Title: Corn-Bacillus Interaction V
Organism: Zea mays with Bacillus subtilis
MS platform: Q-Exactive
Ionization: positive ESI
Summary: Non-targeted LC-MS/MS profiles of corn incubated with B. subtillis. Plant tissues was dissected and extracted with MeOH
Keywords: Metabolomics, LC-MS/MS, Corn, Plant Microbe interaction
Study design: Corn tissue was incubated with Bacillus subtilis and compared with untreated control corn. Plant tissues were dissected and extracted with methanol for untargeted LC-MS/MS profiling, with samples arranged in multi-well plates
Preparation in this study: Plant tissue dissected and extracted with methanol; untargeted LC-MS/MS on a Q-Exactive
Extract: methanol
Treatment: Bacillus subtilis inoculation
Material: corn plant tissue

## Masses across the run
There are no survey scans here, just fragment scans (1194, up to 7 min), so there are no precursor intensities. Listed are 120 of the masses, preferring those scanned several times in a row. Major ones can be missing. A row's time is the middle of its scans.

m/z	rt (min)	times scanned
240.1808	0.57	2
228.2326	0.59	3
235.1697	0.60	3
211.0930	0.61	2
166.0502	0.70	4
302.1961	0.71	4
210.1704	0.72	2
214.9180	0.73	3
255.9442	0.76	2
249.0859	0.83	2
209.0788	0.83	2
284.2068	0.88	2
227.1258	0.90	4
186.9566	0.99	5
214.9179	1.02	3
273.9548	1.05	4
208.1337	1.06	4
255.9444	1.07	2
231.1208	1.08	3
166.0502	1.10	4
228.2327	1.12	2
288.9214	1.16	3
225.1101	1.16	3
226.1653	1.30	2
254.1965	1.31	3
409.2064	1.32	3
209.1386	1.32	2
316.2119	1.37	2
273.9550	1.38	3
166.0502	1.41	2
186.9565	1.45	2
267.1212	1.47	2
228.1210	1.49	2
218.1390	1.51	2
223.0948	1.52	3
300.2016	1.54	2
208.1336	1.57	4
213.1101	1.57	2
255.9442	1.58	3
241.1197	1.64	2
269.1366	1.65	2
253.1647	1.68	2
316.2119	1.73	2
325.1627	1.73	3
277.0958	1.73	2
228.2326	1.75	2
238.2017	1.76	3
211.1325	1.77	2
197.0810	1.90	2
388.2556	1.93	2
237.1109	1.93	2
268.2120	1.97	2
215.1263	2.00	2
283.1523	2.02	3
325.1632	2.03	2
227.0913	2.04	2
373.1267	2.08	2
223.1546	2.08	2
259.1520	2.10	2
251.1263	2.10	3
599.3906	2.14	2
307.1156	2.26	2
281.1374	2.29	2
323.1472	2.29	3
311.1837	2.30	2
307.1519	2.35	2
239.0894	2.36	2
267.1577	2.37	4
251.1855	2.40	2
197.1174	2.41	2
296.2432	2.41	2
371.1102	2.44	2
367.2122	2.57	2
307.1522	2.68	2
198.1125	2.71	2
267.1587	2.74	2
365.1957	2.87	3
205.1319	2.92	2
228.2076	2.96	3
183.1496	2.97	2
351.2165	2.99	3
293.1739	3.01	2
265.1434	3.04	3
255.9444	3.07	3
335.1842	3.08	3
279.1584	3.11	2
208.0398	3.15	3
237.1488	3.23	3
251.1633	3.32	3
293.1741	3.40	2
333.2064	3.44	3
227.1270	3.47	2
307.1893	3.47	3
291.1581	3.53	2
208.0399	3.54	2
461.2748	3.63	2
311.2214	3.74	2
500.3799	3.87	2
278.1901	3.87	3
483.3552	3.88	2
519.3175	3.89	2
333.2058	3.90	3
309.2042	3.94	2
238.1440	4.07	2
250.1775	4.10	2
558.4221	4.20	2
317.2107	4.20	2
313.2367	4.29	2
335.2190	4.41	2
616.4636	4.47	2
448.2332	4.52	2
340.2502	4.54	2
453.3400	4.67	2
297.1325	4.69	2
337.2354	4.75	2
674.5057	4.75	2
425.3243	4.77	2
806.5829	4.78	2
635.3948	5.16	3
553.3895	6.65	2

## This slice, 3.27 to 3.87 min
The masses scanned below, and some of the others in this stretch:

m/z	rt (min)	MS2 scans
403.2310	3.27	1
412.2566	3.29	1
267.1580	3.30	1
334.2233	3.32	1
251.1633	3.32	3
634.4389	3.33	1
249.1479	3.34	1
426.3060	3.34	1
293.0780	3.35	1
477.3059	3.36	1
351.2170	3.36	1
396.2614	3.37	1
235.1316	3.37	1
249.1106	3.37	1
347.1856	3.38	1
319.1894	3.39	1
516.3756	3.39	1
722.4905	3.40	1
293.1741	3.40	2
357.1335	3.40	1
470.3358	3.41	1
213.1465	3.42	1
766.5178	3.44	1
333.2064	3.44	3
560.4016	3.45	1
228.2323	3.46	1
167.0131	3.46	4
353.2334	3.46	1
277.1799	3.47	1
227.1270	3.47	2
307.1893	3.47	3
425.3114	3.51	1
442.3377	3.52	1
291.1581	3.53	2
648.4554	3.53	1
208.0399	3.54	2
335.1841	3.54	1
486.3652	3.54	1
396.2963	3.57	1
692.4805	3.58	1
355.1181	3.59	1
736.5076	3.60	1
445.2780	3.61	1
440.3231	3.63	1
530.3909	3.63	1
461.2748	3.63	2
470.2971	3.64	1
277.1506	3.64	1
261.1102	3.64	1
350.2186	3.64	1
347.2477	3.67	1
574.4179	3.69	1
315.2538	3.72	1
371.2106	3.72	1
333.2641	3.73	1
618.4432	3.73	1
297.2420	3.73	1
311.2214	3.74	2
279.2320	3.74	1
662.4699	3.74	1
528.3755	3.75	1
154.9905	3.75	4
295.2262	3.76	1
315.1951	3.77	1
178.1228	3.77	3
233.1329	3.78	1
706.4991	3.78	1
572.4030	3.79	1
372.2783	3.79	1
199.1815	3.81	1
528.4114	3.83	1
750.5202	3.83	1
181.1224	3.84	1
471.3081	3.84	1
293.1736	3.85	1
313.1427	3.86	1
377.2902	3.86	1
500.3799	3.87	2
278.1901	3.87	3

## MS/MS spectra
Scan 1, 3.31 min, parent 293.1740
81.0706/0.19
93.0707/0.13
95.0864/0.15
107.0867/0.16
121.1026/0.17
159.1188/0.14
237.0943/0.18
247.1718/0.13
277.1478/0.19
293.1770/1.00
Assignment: Ion formula probably C17H25O4+. A better scan would help confirm this.

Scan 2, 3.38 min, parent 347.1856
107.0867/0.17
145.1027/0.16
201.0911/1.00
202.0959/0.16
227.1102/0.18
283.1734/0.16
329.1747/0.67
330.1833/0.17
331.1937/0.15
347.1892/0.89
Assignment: Losses from the precursor: H2O to 329.1747. Low-mass fragments fit 107.0867 C8H11+.

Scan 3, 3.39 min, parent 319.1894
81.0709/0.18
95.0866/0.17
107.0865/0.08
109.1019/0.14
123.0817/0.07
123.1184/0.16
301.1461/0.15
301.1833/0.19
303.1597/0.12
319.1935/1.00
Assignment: Low-mass fragments fit 123.0817 C8H11O+, 109.1019 C8H13+, 107.0865 C8H11+, 95.0866 C7H11+, 81.0709 C6H9+.

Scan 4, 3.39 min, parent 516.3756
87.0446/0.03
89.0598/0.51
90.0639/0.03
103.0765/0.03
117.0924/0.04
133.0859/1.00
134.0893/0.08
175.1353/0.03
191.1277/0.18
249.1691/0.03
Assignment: Ion formula probably C24H54NO10+. Estimated probability 0.75.
Annotated peaks: 89.0598 C4H9O2+; 133.0859 C6H13O3+; 191.1277 C9H19O4+
Chance of each structure for C24H50O10 [M+NH4]+: CC(CO)OCC(C)OCC(C)OCC(C)OCC(C)OCC(C)OCCOCCOCCO (in silico), p=0.15; other, p=0.85

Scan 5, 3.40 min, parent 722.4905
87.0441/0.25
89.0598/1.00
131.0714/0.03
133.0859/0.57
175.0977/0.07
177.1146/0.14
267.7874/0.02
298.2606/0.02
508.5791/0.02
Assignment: Low-mass fragments fit 89.0598 C4H9O2+, 87.0441 C4H7O2+. Possible markers: 89.0598 (polyethylene glycol unit).

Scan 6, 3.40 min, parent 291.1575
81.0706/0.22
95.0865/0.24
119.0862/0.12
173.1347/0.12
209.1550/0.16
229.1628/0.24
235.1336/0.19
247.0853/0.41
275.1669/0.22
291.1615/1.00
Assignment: Ion formula probably C17H23O4+. A better scan would help confirm this.

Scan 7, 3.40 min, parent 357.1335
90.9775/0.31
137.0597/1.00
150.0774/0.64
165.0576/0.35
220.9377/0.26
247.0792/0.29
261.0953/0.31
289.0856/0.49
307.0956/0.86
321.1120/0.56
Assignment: Losses from the precursor: 2 H2O to 321.1120.

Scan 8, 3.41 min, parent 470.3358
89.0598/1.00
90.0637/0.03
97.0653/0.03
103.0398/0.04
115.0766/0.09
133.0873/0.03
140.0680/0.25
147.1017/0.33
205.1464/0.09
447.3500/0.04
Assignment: Low-mass fragments fit 115.0766 C6H11O2+, 89.0598 C4H9O2+. Possible markers: 89.0598 (polyethylene glycol unit).

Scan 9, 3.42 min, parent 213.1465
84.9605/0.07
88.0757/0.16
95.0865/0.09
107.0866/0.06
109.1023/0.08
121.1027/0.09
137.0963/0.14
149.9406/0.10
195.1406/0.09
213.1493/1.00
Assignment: Ion formula probably C12H21O3+.

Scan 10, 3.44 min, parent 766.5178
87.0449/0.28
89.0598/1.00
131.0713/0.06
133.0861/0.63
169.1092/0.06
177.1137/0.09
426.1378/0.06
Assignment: Likely formula C35H72O16 ([M+NH4]+, ion C35H76NO16+). Estimated probability 0.84. Class: Organooxygen compounds.
Annotated peaks: 87.0449 C4H7O2+; 89.0598 C4H9O2+; 131.0713 C6H11O3+; 133.0861 C6H13O3+

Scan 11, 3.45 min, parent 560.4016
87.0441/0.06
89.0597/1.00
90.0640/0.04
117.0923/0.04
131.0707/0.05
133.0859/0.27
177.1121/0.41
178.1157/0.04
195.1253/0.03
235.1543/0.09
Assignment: Likely formula C26H54O11 ([M+NH4]+, ion C26H58NO11+). Estimated probability 0.79. Class: Organooxygen compounds.
Annotated peaks: 87.0441 C4H7O2+; 89.0597 C4H9O2+; 131.0707 C6H11O3+; 133.0859 C6H13O3+; 177.1121 C8H17O4+; 235.1543 C11H23O5+
Chance of each structure for C26H54O11 [M+NH4]+: CC(CO)OCC(C)OCC(C)OCC(C)OCC(C)OCC(C)OCCOCCOCCOCCO (in silico), p=0.12; CC(O)COC(C)COC(C)COC(C)COC(C)COC(C)COCCOCCOCCOCCO (in silico), p=0.04; other, p=0.84

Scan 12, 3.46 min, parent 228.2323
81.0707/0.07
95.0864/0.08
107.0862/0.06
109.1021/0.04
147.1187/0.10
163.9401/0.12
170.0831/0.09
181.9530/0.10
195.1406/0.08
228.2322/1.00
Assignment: Ion formula probably C14H30NO+.

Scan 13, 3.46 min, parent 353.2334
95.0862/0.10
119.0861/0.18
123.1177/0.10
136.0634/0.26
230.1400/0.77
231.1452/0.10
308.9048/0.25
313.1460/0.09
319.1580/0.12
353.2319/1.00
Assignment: Ion formula probably C20H33O5+.

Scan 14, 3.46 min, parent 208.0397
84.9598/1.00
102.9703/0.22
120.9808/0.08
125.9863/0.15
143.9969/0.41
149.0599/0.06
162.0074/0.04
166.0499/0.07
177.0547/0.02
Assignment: Reads as calcium adduct ion (CaC7H10N3O2+). Estimated probability 0.80.

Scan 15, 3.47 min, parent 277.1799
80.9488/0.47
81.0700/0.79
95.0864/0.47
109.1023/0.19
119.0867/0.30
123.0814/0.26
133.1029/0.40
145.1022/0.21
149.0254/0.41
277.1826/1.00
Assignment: Low-mass fragments fit 145.1022 C11H13+, 123.0814 C8H11O+, 119.0867 C9H11+, 109.1023 C8H13+, 95.0864 C7H11+, 81.0700 C6H9+.

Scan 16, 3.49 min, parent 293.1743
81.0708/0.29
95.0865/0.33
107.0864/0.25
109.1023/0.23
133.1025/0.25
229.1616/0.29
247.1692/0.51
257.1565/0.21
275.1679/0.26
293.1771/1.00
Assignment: Composition C17H25O4+; not identified further. Estimated probability 0.94.
Annotated peaks: 81.0708 C6H9+; 95.0865 C7H11+; 107.0864 C8H11+; 109.1023 C8H13+; 133.1025 C10H13+; 247.1692 C16H23O2+ (loss of CH2O2); 293.1771 C17H25O4+ precursor

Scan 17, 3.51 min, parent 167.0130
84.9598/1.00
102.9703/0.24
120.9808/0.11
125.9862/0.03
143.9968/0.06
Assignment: Likely inorganic or metal-containing ion. Estimated probability 0.80.

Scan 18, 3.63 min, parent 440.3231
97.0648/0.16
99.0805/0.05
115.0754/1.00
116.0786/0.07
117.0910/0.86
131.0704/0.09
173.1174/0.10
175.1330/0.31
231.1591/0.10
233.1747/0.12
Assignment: Likely formula C21H42O8 ([M+NH4]+, ion C21H46NO8+). Estimated probability 0.97. Class: Organooxygen compounds.
Annotated peaks: 97.0648 C6H9O+; 99.0805 C6H11O+; 115.0754 C6H11O2+; 117.0910 C6H13O2+; 131.0704 C6H11O3+; 173.1174 C9H17O3+; 175.1330 C9H19O3+; 231.1591 C12H23O4+; 233.1747 C12H25O4+
Chance of each structure for C21H42O8 [M+NH4]+: CC(O)COC(C)COC(C)COC(C)COC(C)COC(C)COCC1CO1 (in silico), p=0.13; other, p=0.87

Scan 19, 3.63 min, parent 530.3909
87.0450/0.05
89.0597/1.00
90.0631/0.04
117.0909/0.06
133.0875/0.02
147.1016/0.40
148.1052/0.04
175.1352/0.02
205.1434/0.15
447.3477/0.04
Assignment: Likely formula C25H52O10 ([M+NH4]+, ion C25H56NO10+). Estimated probability 0.94.
Annotated peaks: 87.0450 C4H7O2+; 89.0597 C4H9O2+; 117.0909 C6H13O2+; 147.1016 C7H15O3+; 205.1434 C10H21O4+
Chance of each structure for C25H52O10 [M+NH4]+: CC(CO)OCC(C)OCC(C)OCC(C)OCC(C)OCC(C)OCC(C)OCCOCCO (in silico), p=0.08; COCC(O)COC(C)COC(C)COC(C)COC(C)COC(C)COC(C)COC(C)CO, p=0.03; other, p=0.89

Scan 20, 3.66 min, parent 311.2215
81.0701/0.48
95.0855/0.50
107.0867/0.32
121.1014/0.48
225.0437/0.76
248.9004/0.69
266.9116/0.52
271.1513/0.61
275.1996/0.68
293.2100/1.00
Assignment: Composition C18H31O4+; not identified further. Estimated probability 1.00.
Annotated peaks: 81.0701 C6H9+; 95.0855 C7H11+; 107.0867 C8H11+; 121.1014 C9H13+; 275.1996 C18H27O2+ (loss of 2 H2O); 293.2100 C18H29O3+ (loss of H2O)

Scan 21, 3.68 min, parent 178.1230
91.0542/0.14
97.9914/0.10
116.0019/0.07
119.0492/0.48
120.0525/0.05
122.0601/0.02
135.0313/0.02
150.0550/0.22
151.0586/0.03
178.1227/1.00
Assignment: Composition C11H16NO+; not identified further. Estimated probability 0.96.
Annotated peaks: 91.0542 C7H7+ (loss of C4H9NO); 119.0492 C8H7O+ (loss of C3H9N); 122.0601 C7H8NO+ (loss of C4H8); 178.1227 C11H16NO+ precursor

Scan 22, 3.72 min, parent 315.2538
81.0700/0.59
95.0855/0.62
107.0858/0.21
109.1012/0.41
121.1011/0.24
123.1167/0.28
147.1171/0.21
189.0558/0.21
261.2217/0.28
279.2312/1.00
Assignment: Likely formula C18H34O4 ([M+H]+, ion C18H35O4+). Estimated probability 0.80.
Annotated peaks: 81.0700 C6H9+; 95.0855 C7H11+; 107.0858 C8H11+; 109.1012 C8H13+; 121.1011 C9H13+; 123.1167 C9H15+; 147.1171 C11H15+; 261.2217 C18H29O+ (loss of 3 H2O); 279.2312 C18H31O2+ (loss of 2 H2O)
Chance of each structure for C18H34O4 [M+H]+: 18-hydroxy-(9,10)-epoxy-octadecanoate, O=C(O)CCCCCCCC1OC1CCCCCCCCO, p=0.10; other, p=0.90

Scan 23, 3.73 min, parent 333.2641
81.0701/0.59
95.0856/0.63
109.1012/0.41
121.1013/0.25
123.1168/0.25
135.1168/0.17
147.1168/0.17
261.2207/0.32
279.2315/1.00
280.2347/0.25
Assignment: Likely formula C18H36O5 ([M+H]+, ion C18H37O5+). Estimated probability 0.92. Class: Fatty Acyls.
Annotated peaks: 81.0701 C6H9+; 95.0856 C7H11+; 109.1012 C8H13+; 121.1013 C9H13+; 123.1168 C9H15+; 135.1168 C10H15+; 147.1168 C11H15+; 261.2207 C18H29O+; 279.2315 C18H31O2+ (loss of 3 H2O)

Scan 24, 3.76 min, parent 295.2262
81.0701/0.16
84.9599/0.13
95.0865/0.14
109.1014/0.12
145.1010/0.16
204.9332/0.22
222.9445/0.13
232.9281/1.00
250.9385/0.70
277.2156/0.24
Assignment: Ion formula probably C18H31O3+. Some main peaks are unassigned, so the spectrum may be mixed.

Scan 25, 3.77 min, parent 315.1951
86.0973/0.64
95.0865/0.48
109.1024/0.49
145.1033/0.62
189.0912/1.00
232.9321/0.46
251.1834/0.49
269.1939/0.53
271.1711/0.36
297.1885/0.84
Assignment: Low-mass fragments fit 109.1024 C8H13+, 95.0865 C7H11+, 86.0973 C5H12N+. Possible markers: 86.0973 (leucine or isoleucine immonium).

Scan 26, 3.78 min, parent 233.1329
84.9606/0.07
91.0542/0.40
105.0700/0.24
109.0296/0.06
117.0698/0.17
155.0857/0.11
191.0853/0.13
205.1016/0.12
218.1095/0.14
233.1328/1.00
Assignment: Composition C18H17+; not identified further. Estimated probability 1.00.
Annotated peaks: 91.0542 C7H7+; 105.0700 C8H9+; 117.0698 C9H9+; 155.0857 C12H11+ (loss of C6H6); 191.0853 C15H11+ (loss of C3H6); 205.1016 C16H13+ (loss of C2H4); 233.1328 C18H17+ precursor
Chance of each structure: C=CC=C1c2ccccc2CCc2ccccc21 as [M+H]+, p=0.11; OCCC=C1c2ccccc2CCc2ccccc21 as [M+H-H2O]+, p=0.03; other, p=0.86

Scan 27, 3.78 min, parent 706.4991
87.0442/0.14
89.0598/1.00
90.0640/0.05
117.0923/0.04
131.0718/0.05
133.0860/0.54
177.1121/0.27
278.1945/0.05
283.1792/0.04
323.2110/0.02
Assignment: Likely formula C33H68O14 ([M+NH4]+, ion C33H72NO14+). Estimated probability 0.77.
Annotated peaks: 87.0442 C4H7O2+; 89.0598 C4H9O2+; 117.0923 C6H13O2+; 133.0860 C6H13O3+; 177.1121 C8H17O4+; 278.1945 C13H28NO5+
Chance of each structure for C33H68O14 [M+NH4]+: CCCCCCCOCCOCCOCCOCCOCCOCCOCCOCCOCCOCCOCCOCCOCCO (in silico), p=0.20; other, p=0.80

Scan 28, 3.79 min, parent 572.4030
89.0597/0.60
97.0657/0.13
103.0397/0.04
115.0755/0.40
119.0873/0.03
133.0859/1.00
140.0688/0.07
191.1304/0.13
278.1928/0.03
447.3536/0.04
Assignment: Low-mass fragments fit 97.0657 C6H9O+, 89.0597 C4H9O2+. Possible markers: 89.0597 (polyethylene glycol unit).

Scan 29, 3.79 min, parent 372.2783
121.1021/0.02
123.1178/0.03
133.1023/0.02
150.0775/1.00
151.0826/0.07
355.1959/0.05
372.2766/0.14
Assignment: Ion formula probably C20H38NO5+. A better scan would help confirm this.

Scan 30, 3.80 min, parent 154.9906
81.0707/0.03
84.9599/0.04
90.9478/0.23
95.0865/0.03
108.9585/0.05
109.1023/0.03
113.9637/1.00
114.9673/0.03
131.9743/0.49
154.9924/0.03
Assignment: Likely inorganic or metal-containing ion. Estimated probability 0.80.

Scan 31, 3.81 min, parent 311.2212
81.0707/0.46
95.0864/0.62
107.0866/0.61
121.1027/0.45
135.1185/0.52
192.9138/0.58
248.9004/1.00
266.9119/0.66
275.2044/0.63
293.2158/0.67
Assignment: Ion formula probably C18H31O4+. A better scan would help confirm this.

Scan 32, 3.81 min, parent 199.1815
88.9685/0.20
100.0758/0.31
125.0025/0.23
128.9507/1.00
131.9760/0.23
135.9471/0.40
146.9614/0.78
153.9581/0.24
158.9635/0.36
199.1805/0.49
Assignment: Ion formula probably C11H23N2O+. Another ion of the same compound would help confirm this. Some main peaks are unassigned, so the spectrum may be mixed.

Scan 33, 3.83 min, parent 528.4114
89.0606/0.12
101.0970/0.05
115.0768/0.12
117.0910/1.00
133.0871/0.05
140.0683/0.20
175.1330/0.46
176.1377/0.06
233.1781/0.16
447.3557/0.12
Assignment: Likely formula C26H54O9 ([M+NH4]+, ion C26H58NO9+). Estimated probability 0.95. Class: Organooxygen compounds.
Annotated peaks: 89.0606 C4H9O2+; 101.0970 C6H13O+; 117.0910 C6H13O2+; 133.0871 C6H13O3+; 175.1330 C9H19O3+
Chance of each structure for C26H54O9 [M+NH4]+: CCOC(C)COC(C)COC(C)COC(C)COC(C)COC(C)COC(C)COC(C)CO, p=0.24; CCOCC(C)OCC(C)OCC(C)OCC(C)OCC(C)OCC(C)OCC(C)OCC(C)O, p=0.17; other, p=0.59

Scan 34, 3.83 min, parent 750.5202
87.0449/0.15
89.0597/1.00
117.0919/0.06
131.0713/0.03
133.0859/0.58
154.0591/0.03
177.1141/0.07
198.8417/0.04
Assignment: Low-mass fragments fit 117.0919 C6H13O2+, 89.0597 C4H9O2+, 87.0449 C4H7O2+. Possible markers: 89.0597 (polyethylene glycol unit). Candidate ion formulas, none certain: C42H72NO10+ 0.09.

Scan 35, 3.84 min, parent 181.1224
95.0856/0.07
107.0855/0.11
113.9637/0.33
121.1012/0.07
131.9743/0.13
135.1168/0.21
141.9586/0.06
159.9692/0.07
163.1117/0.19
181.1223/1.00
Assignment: Likely formula C11H16O2 ([M+H]+, ion C11H17O2+). Estimated probability 0.89.
Annotated peaks: 95.0856 C7H11+ (loss of C4H6O2); 107.0855 C8H11+ (loss of C3H6O2); 121.1012 C9H13+ (loss of C2H4O2); 135.1168 C10H15+ (loss of CH2O2); 163.1117 C11H15O+ (loss of H2O); 181.1223 C11H17O2+ precursor

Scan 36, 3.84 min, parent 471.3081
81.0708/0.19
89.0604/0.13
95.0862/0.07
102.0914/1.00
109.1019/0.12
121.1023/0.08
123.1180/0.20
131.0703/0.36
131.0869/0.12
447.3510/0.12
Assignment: Likely formula C24H42N2O7 ([M+H]+, ion C24H43N2O7+). A better scan would help confirm this. Estimated probability 0.72.
Annotated peaks: 81.0708 C6H9+; 95.0862 C7H11+; 102.0914 C5H12NO+; 109.1019 C8H13+; 121.1023 C9H13+; 123.1180 C9H15+; 131.0703 C6H11O3+

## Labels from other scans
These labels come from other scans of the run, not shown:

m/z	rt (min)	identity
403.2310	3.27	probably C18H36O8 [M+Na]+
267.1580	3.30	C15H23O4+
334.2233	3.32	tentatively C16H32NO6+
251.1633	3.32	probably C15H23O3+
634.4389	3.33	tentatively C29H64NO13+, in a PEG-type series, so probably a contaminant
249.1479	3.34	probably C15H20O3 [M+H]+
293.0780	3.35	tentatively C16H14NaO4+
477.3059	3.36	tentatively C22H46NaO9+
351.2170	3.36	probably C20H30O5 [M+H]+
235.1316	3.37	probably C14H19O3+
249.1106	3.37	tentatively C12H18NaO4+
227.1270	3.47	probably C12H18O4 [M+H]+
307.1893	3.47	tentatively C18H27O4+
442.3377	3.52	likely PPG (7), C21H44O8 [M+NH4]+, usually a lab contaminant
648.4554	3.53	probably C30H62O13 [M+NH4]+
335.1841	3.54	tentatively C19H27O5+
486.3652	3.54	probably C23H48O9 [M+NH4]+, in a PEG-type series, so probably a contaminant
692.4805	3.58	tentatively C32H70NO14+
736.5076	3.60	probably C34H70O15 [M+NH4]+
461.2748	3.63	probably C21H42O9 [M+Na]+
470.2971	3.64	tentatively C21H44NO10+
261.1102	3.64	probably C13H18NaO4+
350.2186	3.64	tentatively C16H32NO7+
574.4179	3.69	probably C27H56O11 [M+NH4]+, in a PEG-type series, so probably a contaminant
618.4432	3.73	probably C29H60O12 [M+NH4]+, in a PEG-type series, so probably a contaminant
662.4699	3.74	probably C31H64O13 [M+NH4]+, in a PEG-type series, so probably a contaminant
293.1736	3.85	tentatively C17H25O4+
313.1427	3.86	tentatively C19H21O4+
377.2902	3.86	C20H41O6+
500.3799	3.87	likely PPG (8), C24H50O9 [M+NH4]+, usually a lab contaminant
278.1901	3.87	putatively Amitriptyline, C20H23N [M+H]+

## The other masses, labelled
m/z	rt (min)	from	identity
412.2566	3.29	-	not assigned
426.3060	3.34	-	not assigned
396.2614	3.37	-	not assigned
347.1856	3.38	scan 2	not assigned
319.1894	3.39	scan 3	not assigned
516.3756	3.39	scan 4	tentatively C24H54NO10+
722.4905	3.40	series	likely a PEG-type polymer or detergent, one of a series 44.026 Da apart in neutral mass
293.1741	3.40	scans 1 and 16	tentatively C17H25O4+
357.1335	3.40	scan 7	not assigned
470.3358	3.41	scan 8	not assigned
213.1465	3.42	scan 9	tentatively C12H21O3+
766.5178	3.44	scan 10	probably C35H72O16 [M+NH4]+, in a PEG-type series, so probably a contaminant
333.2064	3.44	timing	probably [M+H-H2O]+ of the molecule that gives 351.2170 (C20H30O5)
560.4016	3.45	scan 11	probably C26H54O11 [M+NH4]+
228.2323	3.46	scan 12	tentatively C14H30NO+
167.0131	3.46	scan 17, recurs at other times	probably an inorganic or metal-containing ion (perhaps background, or a peak's tail)
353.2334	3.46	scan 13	tentatively C20H33O5+
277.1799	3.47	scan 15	not assigned
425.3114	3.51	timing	probably [M+H]+ of the molecule that gives 442.3377 (likely PPG (7)), usually a lab contaminant
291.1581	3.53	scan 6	tentatively C17H23O4+
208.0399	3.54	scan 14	probably a calcium adduct ion
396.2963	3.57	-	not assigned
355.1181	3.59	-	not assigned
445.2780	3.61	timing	probably [M+Na]+ of the molecule that gives 440.3231 (C21H42O8)
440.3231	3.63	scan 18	probably C21H42O8 [M+NH4]+
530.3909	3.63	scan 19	probably C25H52O10 [M+NH4]+, in a PEG-type series, so probably a contaminant
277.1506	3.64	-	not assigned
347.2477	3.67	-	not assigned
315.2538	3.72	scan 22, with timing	probably [M+H-H2O]+ of the molecule that gives 333.2641 (C18H36O5)
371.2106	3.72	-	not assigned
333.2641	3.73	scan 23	probably C18H36O5 [M+H]+
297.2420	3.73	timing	probably [M+H-2H2O]+ of the molecule that gives 333.2641 (C18H36O5)
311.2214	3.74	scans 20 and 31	C18H31O4+
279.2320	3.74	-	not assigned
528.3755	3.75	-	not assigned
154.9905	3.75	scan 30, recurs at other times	probably an inorganic or metal-containing ion (perhaps background, or a peak's tail)
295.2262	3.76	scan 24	tentatively C18H31O3+ (the spectrum may be mixed)
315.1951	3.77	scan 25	not assigned
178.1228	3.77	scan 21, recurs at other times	C11H16NO+ (perhaps background, or a peak's tail)
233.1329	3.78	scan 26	C18H17+
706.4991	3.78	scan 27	probably C33H68O14 [M+NH4]+, in a PEG-type series, so probably a contaminant
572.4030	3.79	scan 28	not assigned
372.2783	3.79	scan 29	tentatively C20H38NO5+
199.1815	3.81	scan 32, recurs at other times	tentatively C11H23N2O+ (the spectrum may be mixed) (perhaps background, or a peak's tail)
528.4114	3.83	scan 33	probably C26H54O9 [M+NH4]+
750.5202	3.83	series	likely a PEG-type polymer or detergent, one of a series 44.026 Da apart in neutral mass
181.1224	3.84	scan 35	probably C11H16O2 [M+H]+
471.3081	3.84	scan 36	probably C24H42N2O7 [M+H]+

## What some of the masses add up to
- At 3.36 min, 2 masses probably come from one molecule, C20H30O5: 351.2170 [M+H]+ and 333.2064 [M+H-H2O]+.
- At 3.52 min, 2 masses probably come from one molecule, likely PPG (7) (C21H44O8), usually a lab contaminant: 442.3377 [M+NH4]+ and 425.3114 [M+H]+.
- At 3.63 min, 2 masses probably come from one molecule, C21H42O8: 440.3231 [M+NH4]+ and 445.2780 [M+Na]+.
- At 3.73 min, 3 masses probably come from one molecule, C18H36O5: 333.2641 [M+H]+, 315.2538 [M+H-H2O]+ and 297.2420 [M+H-2H2O]+.